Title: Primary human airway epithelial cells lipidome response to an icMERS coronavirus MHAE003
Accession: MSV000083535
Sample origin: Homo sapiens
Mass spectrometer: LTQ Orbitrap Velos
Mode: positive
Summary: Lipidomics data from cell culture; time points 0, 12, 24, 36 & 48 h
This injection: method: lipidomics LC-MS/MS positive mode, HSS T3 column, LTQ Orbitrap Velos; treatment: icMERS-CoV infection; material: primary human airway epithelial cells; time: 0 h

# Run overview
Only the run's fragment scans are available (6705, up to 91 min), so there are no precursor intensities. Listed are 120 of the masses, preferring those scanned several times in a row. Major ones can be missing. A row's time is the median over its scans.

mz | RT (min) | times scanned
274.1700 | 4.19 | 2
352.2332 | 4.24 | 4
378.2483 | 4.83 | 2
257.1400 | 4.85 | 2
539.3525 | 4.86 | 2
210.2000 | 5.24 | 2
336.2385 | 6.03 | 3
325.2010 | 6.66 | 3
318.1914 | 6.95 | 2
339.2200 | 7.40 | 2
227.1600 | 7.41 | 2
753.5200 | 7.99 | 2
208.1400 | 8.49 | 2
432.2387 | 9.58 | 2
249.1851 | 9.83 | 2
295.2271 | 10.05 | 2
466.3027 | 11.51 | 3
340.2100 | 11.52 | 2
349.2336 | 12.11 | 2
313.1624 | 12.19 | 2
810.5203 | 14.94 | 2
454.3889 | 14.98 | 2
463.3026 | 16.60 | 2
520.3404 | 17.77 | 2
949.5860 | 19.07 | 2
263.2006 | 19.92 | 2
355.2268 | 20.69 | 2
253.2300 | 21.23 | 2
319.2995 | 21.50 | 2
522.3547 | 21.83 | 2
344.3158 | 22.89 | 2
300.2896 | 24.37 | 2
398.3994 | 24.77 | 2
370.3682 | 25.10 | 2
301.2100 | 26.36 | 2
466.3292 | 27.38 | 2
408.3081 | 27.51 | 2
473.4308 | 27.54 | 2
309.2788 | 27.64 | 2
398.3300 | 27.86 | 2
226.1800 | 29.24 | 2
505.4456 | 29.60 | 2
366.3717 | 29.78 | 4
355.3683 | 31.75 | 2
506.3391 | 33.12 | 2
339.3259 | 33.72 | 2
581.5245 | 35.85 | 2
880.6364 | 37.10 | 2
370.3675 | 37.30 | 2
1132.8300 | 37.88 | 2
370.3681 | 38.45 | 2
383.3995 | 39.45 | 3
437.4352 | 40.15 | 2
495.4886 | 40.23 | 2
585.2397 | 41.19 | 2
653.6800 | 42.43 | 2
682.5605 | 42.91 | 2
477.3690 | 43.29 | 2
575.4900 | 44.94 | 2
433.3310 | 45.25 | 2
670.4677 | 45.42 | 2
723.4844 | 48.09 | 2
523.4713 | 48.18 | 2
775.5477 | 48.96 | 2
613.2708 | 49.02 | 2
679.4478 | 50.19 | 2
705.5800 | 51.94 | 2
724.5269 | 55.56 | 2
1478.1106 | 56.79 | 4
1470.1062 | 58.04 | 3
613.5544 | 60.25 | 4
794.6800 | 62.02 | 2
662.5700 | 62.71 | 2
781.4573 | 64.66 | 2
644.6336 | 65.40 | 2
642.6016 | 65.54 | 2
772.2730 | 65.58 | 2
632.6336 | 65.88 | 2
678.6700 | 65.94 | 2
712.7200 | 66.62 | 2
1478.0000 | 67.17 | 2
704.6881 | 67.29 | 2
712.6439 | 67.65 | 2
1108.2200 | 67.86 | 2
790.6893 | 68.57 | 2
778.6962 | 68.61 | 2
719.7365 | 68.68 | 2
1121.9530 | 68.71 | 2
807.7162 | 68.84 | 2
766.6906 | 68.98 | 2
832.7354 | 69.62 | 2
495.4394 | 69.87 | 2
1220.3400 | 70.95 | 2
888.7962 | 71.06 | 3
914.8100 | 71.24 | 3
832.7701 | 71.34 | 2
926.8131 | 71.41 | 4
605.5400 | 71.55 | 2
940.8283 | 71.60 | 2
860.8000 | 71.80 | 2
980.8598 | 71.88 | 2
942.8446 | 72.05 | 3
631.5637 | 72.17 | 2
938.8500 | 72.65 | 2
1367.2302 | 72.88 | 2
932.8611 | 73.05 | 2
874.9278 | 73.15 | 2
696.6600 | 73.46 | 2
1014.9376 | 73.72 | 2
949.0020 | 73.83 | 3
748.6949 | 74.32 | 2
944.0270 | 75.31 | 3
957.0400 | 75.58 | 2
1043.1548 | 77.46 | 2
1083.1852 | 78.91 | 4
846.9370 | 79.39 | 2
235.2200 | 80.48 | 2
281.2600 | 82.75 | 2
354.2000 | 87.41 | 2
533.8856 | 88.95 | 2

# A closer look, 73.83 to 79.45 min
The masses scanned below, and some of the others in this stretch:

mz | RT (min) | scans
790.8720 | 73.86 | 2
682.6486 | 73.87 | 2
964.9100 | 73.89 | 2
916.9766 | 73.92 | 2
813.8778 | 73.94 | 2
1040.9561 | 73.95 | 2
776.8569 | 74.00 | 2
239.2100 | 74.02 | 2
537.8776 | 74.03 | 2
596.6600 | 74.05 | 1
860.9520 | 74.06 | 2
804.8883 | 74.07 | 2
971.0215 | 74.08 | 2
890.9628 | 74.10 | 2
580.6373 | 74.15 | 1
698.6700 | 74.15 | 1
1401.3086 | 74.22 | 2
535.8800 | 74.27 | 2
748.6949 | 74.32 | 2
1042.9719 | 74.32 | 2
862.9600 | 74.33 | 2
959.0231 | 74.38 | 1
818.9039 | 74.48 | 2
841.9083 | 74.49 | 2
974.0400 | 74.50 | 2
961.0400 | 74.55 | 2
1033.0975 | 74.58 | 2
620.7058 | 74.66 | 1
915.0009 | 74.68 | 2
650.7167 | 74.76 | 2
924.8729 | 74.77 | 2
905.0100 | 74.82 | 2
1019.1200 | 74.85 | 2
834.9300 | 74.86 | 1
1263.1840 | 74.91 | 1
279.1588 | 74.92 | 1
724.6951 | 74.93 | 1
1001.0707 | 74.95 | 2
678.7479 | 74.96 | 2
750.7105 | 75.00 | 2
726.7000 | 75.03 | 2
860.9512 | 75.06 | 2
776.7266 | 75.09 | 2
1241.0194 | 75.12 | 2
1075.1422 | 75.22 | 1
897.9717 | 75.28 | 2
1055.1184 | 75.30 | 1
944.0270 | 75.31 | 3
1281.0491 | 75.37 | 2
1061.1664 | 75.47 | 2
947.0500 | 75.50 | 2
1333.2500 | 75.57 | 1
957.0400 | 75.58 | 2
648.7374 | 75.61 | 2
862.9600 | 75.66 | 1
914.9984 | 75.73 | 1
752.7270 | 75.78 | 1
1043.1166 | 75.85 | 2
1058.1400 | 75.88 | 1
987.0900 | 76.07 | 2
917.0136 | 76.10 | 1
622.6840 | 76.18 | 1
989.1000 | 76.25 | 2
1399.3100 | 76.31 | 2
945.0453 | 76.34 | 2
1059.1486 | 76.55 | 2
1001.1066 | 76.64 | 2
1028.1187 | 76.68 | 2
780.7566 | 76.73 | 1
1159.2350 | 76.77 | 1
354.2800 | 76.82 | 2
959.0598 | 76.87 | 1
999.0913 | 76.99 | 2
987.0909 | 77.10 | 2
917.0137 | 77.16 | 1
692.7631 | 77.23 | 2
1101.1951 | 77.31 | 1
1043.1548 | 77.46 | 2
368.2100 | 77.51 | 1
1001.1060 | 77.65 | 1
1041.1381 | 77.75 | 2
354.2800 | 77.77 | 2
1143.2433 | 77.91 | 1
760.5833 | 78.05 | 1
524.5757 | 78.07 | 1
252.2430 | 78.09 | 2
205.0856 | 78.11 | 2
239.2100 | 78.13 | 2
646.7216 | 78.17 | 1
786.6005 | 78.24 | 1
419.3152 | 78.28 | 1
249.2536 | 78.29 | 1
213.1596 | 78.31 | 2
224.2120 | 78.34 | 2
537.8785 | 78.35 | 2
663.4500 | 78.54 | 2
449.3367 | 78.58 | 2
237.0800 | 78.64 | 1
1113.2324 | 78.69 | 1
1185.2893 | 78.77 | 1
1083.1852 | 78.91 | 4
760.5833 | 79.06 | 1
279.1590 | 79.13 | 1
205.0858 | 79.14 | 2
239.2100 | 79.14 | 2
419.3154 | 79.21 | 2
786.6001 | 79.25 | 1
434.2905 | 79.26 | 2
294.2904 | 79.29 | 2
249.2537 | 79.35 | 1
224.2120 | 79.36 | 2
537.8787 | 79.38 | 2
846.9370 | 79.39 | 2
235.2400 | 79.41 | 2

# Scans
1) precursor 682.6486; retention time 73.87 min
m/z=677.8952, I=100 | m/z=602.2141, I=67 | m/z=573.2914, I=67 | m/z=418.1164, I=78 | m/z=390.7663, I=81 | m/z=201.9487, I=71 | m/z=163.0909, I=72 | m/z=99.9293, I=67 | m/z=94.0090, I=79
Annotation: Ion formula probably C46H84NO2+. This scan alone may not settle the call.

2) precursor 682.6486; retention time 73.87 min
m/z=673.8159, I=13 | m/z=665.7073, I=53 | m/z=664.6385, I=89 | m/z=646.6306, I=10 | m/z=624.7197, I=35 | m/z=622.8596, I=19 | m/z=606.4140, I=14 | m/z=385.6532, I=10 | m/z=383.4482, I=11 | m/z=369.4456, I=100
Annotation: Ion formula probably C46H84NO2+.

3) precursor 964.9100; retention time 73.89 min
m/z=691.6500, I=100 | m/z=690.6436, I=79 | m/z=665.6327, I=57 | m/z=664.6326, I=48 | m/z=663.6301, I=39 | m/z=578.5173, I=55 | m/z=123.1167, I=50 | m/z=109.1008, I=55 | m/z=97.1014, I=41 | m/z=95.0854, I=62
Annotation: Small ions: 123.1167 C9H15+, 109.1008 C8H13+, 97.1014 C7H13+, 95.0854 C7H11+.

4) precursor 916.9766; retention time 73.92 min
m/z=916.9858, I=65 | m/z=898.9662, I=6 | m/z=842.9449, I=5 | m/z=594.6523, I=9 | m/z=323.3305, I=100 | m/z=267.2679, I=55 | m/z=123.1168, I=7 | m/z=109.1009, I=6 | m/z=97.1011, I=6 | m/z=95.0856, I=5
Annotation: Small ions: 123.1168 C9H15+, 109.1009 C8H13+, 97.1011 C7H13+.

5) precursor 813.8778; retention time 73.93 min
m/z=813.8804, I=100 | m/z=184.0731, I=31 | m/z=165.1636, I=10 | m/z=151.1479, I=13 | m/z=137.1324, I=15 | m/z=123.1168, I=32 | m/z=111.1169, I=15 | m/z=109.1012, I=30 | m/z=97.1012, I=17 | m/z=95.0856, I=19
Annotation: Small ions: 165.1636 C12H21+, 151.1479 C11H19+, 137.1324 C10H17+, 123.1168 C9H15+, 111.1169 C8H15+, 109.1012 C8H13+, 97.1012 C7H13+, 95.0856 C7H11+.

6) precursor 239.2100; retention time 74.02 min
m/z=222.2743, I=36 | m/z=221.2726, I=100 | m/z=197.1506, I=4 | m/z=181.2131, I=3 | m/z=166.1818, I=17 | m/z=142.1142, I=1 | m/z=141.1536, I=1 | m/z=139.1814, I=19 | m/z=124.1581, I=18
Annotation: Composition C14H27N2O+; not identified further. This scan alone may not settle the call. Some main peaks are unassigned, so the spectrum may be mixed.

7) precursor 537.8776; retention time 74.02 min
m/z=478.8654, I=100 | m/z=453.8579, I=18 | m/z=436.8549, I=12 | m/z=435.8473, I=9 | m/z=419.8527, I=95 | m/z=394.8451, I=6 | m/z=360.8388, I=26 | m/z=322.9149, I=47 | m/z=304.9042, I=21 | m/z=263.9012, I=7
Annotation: Likely inorganic or metal-containing ion.

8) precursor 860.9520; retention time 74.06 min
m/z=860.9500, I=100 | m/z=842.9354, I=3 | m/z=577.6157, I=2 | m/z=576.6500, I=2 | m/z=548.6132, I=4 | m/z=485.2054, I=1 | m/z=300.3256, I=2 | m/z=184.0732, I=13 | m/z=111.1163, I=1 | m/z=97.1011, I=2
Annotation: Small ions: 111.1163 C8H15+, 97.1011 C7H13+.

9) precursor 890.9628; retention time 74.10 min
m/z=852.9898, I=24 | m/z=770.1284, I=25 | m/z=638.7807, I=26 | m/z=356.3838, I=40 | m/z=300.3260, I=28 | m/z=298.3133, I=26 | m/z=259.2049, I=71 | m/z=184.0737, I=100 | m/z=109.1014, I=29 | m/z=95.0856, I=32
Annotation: Small ions: 109.1014 C8H13+, 95.0856 C7H11+.

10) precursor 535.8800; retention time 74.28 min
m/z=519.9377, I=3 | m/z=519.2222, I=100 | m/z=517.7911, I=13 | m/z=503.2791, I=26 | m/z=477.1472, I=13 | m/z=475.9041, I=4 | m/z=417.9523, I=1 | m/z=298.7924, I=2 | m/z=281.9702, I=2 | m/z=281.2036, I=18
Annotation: Likely siloxane background ion. This scan alone may not settle the call.

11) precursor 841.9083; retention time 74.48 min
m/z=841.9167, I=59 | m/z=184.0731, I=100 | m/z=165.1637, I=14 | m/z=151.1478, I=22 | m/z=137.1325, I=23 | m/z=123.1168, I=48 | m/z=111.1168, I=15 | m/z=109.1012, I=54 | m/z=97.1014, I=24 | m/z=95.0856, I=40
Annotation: Small ions: 165.1637 C12H21+, 151.1478 C11H19+, 137.1325 C10H17+, 123.1168 C9H15+, 111.1168 C8H15+, 109.1012 C8H13+, 97.1014 C7H13+, 95.0856 C7H11+.

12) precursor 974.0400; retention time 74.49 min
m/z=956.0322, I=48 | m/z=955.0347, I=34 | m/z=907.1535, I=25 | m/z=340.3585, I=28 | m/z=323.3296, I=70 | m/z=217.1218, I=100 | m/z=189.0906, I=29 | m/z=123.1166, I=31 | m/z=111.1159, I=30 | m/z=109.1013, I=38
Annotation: Losses from the precursor: H2O to 956.0322. Small ions: 123.1166 C9H15+, 111.1159 C8H15+, 109.1013 C8H13+.

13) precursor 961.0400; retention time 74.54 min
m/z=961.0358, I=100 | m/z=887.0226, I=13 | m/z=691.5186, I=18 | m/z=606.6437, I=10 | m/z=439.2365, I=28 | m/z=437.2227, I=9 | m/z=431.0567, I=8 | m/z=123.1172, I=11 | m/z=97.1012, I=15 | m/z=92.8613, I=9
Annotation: Small ions: 123.1172 C9H15+, 97.1012 C7H13+.

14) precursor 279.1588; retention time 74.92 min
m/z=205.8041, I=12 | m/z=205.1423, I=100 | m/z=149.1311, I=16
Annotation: Ion formula probably C16H23O4+.

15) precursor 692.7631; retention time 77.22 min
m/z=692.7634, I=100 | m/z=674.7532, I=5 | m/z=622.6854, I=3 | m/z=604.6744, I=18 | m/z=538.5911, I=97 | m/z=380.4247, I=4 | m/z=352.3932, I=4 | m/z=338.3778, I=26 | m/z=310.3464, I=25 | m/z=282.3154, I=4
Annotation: Tentative formulas, best first: C47H98NO+, score 0.86. Top candidate: [M+H]+ of C47H97NO. Under C47H98NO+: assigned ions: 674.7532 C47H96N+, 604.6744 C42H86N+, 538.5911 C36H76NO+, 380.4247 C26H54N+, 352.3932 C24H50N+, 338.3778 C23H48N+, 310.3464 C21H44N+.

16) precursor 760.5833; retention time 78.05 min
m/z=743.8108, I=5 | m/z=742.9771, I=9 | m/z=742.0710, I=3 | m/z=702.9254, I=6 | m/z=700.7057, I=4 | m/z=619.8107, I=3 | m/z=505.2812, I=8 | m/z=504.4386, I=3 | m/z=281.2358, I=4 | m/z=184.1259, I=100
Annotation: Ion formula probably C42H83NO8P+. Class: Glycerophospholipids.

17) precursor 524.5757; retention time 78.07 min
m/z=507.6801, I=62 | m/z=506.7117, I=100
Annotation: Likely inorganic or metal-containing ion.

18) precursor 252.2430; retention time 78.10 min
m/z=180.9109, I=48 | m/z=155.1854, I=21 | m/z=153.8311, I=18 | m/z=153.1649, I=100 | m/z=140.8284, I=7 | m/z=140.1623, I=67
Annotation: Composition C15H30N3+; not identified further. This scan alone may not settle the call. Some main peaks are unassigned, so the spectrum may be mixed.

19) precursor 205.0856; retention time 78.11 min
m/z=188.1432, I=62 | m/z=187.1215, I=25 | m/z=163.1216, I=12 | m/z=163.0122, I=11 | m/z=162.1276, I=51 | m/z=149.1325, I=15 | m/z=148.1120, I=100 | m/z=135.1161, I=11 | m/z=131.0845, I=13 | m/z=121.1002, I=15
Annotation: Ion formula probably C12H13O3+. This scan alone may not settle the call.

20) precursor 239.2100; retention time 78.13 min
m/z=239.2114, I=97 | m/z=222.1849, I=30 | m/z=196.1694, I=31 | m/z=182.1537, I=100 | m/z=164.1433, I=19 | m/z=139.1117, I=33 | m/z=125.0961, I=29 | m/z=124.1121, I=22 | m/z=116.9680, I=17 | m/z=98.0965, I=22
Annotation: Ion C14H27N2O+, likely [M+H]+ of C14H26N2O; structure open.
Annotated peaks:
  98.0965 C6H12N+
  124.1121 C8H14N+
  125.0961 C8H13O+
  139.1117 C9H15O+
  164.1433 C11H18N+ loss of C3H9NO
  182.1537 C11H20NO+ loss of C3H7N
  196.1694 C12H22NO+ loss of C2H5N
  222.1849 C14H24NO+ loss of NH3
  239.2114 C14H27N2O+ (precursor)

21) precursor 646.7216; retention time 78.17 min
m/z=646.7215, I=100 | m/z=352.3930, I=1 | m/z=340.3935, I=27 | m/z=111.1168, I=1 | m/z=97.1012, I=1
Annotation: Ion formula probably C45H92N+.
Structure candidates for C45H91N [M+H]+, most likely first:
  0.11 CCCCCCCCC=CCCCCCCCCCCCCN(C)CCCCCCCCCCCCCCCCCCCCCC (in silico)
  0.89 none of these
Annotated peaks:
  97.1012 C7H13+
  340.3935 C23H50N+
  646.7215 C45H92N+ (precursor)

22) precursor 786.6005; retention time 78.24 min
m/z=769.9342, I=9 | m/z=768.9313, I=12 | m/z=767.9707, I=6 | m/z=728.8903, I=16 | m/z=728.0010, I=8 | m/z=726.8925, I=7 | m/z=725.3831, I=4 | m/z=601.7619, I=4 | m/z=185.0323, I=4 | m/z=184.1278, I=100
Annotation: Ion formula probably C44H85NO8P+. Some main peaks are unassigned, so the spectrum may be mixed.

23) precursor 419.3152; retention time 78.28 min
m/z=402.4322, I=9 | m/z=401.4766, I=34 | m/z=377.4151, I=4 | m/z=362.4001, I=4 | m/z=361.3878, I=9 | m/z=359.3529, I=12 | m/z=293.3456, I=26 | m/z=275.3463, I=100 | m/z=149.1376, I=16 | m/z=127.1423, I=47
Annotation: Ion formula probably C26H43O4+. This scan alone may not settle the call. Some main peaks are unassigned, so the spectrum may be mixed.

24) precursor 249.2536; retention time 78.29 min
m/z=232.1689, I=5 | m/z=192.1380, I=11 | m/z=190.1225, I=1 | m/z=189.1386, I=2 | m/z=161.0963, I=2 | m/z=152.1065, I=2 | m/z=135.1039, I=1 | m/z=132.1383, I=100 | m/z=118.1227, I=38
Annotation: Small ions: 132.1383 C7H18NO+, 118.1227 C6H16NO+.

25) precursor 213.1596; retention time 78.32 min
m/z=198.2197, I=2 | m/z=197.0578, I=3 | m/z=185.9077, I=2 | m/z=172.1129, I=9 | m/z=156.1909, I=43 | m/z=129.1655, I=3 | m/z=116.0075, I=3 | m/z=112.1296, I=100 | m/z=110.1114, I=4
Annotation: Composition C11H21N2O2+; not identified further. This scan alone may not settle the call. Some main peaks are unassigned, so the spectrum may be mixed.

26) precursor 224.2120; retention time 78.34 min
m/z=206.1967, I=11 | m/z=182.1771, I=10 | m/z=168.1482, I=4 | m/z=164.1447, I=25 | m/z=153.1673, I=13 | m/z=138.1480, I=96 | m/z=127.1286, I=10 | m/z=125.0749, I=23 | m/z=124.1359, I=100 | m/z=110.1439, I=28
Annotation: Composition C13H26N3+; not identified further. This scan alone may not settle the call. Some main peaks are unassigned, so the spectrum may be mixed.

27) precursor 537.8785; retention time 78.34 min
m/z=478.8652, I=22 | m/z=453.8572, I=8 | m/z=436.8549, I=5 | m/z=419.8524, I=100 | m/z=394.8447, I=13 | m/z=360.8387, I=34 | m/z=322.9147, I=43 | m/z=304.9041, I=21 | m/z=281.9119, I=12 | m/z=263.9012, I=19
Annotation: Likely inorganic or metal-containing ion.

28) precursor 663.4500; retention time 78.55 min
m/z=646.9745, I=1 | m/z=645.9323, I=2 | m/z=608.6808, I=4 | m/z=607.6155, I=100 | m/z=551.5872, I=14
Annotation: Composition C42H64O4P+; not identified further. This scan alone may not settle the call. Some main peaks are unassigned, so the spectrum may be mixed.

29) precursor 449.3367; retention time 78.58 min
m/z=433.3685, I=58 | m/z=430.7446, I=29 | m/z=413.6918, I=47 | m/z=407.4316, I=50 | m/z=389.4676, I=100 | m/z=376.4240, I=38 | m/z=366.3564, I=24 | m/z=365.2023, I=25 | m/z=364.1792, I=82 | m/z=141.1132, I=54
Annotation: Ion formula probably C26H45N2O4+. This scan alone may not settle the call. Some main peaks are unassigned, so the spectrum may be mixed.

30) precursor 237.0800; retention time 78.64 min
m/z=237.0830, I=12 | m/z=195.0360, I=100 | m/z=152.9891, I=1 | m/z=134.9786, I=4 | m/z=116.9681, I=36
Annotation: Likely inorganic or metal-containing ion.

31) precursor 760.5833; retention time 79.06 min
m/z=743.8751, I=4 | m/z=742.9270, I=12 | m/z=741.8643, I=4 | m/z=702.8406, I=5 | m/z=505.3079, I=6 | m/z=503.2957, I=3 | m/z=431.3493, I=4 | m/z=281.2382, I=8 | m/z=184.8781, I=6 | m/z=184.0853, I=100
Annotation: Ion formula probably C42H83NO8P+. Class: Glycerophospholipids.

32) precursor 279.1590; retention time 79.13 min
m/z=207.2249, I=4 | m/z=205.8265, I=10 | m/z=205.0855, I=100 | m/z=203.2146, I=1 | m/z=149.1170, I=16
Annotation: Ion C16H23O4+, likely [M+H]+ of C16H22O4; structure open.
Annotated peaks:
  149.1170 C7H17O3+
  205.0855 C12H13O3+ loss of C4H10O

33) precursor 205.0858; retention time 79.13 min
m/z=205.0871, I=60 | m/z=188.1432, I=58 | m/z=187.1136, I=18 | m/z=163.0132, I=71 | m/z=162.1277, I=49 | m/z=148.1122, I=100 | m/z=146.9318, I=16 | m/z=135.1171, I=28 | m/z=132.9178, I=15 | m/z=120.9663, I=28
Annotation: Composition C12H13O3+; not identified further. Possibly formed in the source.

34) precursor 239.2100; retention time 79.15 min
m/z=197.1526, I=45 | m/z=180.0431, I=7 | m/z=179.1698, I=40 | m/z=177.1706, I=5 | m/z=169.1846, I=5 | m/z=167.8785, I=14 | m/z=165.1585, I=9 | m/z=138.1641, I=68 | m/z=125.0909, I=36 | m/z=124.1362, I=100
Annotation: Composition C14H27N2O+; not identified further. This scan alone may not settle the call. Some main peaks are unassigned, so the spectrum may be mixed.

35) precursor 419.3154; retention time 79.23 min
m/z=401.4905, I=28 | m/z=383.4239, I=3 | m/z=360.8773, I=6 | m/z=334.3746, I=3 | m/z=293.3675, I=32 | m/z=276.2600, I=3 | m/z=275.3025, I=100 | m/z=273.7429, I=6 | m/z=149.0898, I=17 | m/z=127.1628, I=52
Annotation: Ion formula probably C26H43O4+. This scan alone may not settle the call. Some main peaks are unassigned, so the spectrum may be mixed.

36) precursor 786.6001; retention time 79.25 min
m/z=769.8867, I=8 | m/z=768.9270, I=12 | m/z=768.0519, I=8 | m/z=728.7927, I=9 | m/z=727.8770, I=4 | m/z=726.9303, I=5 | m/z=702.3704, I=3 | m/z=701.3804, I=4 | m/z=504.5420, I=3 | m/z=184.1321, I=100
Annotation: Ion formula probably C44H85NO8P+. Class: Glycerophospholipids.
Annotated peaks:
  184.1321 C10H18NO2+

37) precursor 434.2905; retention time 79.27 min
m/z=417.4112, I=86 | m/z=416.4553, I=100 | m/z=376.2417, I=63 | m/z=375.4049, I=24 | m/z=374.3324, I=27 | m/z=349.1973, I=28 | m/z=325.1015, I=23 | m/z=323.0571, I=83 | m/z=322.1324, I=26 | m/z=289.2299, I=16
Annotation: Ion formula probably C25H40NO5+. This scan alone may not settle the call. Some main peaks are unassigned, so the spectrum may be mixed.

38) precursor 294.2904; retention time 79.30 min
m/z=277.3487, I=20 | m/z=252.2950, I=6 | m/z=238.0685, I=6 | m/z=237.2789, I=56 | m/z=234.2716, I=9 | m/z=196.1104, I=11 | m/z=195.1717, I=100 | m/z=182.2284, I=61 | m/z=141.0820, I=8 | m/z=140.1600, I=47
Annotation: Composition C18H36N3+; not identified further. This scan alone may not settle the call. Some main peaks are unassigned, so the spectrum may be mixed.

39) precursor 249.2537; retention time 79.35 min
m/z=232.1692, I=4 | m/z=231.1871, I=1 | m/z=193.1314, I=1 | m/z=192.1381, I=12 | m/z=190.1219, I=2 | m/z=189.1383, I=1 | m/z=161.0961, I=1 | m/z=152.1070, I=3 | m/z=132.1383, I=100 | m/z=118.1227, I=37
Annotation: Small ions: 132.1383 C7H18NO+, 118.1227 C6H16NO+.

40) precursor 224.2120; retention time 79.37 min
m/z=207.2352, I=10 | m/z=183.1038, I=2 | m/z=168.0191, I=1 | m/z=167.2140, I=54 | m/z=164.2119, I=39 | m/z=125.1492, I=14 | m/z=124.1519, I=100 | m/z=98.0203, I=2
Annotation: Composition C13H26N3+; not identified further. This scan alone may not settle the call. Some main peaks are unassigned, so the spectrum may be mixed.

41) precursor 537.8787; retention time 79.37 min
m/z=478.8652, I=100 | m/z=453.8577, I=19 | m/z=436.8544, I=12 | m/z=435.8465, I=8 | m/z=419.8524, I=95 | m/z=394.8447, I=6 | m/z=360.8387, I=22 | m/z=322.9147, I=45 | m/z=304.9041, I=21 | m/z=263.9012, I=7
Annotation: Likely inorganic or metal-containing ion.

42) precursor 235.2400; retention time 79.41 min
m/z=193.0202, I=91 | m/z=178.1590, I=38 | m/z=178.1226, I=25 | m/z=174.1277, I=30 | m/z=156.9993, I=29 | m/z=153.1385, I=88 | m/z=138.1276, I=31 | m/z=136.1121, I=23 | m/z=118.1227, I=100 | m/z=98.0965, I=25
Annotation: Possibly a dimer of the ion at 118.1227. Small ions: 118.1227 C6H16NO+.

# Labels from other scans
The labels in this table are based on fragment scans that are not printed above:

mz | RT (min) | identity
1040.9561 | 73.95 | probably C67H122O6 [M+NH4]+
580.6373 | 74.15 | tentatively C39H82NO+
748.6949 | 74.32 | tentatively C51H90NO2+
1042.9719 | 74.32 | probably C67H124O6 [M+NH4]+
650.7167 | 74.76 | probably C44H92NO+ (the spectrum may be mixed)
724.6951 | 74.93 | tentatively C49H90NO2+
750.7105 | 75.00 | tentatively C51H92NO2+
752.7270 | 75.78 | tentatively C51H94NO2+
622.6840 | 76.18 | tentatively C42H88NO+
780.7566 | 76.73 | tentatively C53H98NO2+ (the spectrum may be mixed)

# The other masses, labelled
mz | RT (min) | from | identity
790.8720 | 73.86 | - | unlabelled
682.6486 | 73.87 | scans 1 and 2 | tentatively C46H84NO2+
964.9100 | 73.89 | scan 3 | unlabelled
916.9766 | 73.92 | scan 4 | unlabelled
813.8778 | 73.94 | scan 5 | unlabelled
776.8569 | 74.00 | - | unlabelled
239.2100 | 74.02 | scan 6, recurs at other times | probably C14H27N2O+ (the spectrum may be mixed) (perhaps background, or a peak's tail)
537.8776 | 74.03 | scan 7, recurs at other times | probably an inorganic or metal-containing ion (perhaps background, or a peak's tail)
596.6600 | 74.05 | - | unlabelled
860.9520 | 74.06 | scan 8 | unlabelled
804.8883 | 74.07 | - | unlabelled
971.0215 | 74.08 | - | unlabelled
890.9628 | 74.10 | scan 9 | unlabelled
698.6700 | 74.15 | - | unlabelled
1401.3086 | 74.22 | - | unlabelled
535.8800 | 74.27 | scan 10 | probably a siloxane background ion
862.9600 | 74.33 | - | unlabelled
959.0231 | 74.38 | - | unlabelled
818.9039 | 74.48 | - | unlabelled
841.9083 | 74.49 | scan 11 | unlabelled
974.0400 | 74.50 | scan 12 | unlabelled
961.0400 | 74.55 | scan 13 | unlabelled
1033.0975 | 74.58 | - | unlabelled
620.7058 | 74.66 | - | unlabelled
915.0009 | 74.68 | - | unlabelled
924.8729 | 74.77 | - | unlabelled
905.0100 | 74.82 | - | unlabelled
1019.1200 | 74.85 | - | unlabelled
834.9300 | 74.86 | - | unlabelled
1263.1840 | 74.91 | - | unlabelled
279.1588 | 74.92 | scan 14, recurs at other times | tentatively C16H23O4+ (perhaps background, or a peak's tail)
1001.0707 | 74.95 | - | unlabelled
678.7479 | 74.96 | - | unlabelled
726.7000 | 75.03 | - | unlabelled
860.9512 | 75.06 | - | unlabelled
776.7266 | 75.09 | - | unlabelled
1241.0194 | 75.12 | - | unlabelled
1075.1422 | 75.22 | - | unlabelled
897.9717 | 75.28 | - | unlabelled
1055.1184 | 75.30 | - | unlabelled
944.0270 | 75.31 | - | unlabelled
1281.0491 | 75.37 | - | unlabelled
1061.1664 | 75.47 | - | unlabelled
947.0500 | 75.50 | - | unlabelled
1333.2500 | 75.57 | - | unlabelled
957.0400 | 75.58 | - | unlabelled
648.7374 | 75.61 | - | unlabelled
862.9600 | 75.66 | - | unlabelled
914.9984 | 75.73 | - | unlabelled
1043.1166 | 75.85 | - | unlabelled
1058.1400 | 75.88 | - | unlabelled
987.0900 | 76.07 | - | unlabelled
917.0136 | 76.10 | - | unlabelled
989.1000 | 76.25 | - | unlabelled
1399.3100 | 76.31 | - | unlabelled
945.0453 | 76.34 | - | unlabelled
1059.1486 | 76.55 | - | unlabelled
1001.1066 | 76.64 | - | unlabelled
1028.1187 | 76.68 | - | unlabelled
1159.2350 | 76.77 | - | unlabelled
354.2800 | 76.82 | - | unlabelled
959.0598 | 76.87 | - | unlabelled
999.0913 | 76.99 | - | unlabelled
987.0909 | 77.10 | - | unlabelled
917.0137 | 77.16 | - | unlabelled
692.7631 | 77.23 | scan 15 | unlabelled
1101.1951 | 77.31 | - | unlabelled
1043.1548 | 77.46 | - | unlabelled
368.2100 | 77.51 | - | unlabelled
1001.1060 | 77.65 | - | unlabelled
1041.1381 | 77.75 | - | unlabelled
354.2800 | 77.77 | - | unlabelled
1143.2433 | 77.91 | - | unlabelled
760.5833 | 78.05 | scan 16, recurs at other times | tentatively C42H83NO8P+ (perhaps background, or a peak's tail)
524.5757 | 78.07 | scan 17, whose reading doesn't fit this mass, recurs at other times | unlabelled (perhaps background, or a peak's tail)
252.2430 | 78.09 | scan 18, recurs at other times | probably C15H30N3+ (the spectrum may be mixed) (perhaps background, or a peak's tail)
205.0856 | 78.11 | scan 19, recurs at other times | tentatively C12H13O3+ (perhaps background, or a peak's tail)
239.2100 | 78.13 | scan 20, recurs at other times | probably C14H26N2O [M+H]+ (perhaps background, or a peak's tail)
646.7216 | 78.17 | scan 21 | tentatively C45H92N+
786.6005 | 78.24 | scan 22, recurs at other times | tentatively C44H85NO8P+ (the spectrum may be mixed) (perhaps background, or a peak's tail)
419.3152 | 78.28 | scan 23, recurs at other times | tentatively C26H43O4+ (the spectrum may be mixed) (perhaps background, or a peak's tail)
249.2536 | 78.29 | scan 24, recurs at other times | unlabelled (perhaps background, or a peak's tail)
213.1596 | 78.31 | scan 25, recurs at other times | probably C11H21N2O2+ (the spectrum may be mixed) (perhaps background, or a peak's tail)
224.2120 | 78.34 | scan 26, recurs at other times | probably C13H26N3+ (the spectrum may be mixed) (perhaps background, or a peak's tail)
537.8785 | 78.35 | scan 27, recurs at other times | probably an inorganic or metal-containing ion (perhaps background, or a peak's tail)
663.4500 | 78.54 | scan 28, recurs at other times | probably C42H64O4P+ (the spectrum may be mixed) (perhaps background, or a peak's tail)
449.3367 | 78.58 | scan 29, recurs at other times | tentatively C26H45N2O4+ (the spectrum may be mixed) (perhaps background, or a peak's tail)
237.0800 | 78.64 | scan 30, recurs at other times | probably an inorganic or metal-containing ion (perhaps background, or a peak's tail)
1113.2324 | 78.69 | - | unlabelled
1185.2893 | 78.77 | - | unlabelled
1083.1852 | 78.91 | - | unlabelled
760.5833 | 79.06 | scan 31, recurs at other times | tentatively C42H83NO8P+ (perhaps background, or a peak's tail)
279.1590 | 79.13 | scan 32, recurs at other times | probably C16H22O4 [M+H]+ (perhaps background, or a peak's tail)
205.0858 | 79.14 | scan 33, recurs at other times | probably C12H13O3+ (perhaps background, or a peak's tail)
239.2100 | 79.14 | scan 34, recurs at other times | probably C14H27N2O+ (the spectrum may be mixed) (perhaps background, or a peak's tail)
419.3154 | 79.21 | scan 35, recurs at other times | tentatively C26H43O4+ (the spectrum may be mixed) (perhaps background, or a peak's tail)
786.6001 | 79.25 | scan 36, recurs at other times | tentatively C44H85NO8P+ (perhaps background, or a peak's tail)
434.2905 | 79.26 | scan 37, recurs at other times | tentatively C25H40NO5+ (the spectrum may be mixed) (perhaps background, or a peak's tail)
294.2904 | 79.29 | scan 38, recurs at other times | probably C18H36N3+ (the spectrum may be mixed) (perhaps background, or a peak's tail)
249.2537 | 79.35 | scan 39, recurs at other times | unlabelled (perhaps background, or a peak's tail)
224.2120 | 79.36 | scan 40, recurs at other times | probably C13H26N3+ (the spectrum may be mixed) (perhaps background, or a peak's tail)
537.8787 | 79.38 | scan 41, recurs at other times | probably an inorganic or metal-containing ion (perhaps background, or a peak's tail)
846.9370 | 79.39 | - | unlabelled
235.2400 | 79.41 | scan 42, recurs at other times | unlabelled (perhaps background, or a peak's tail)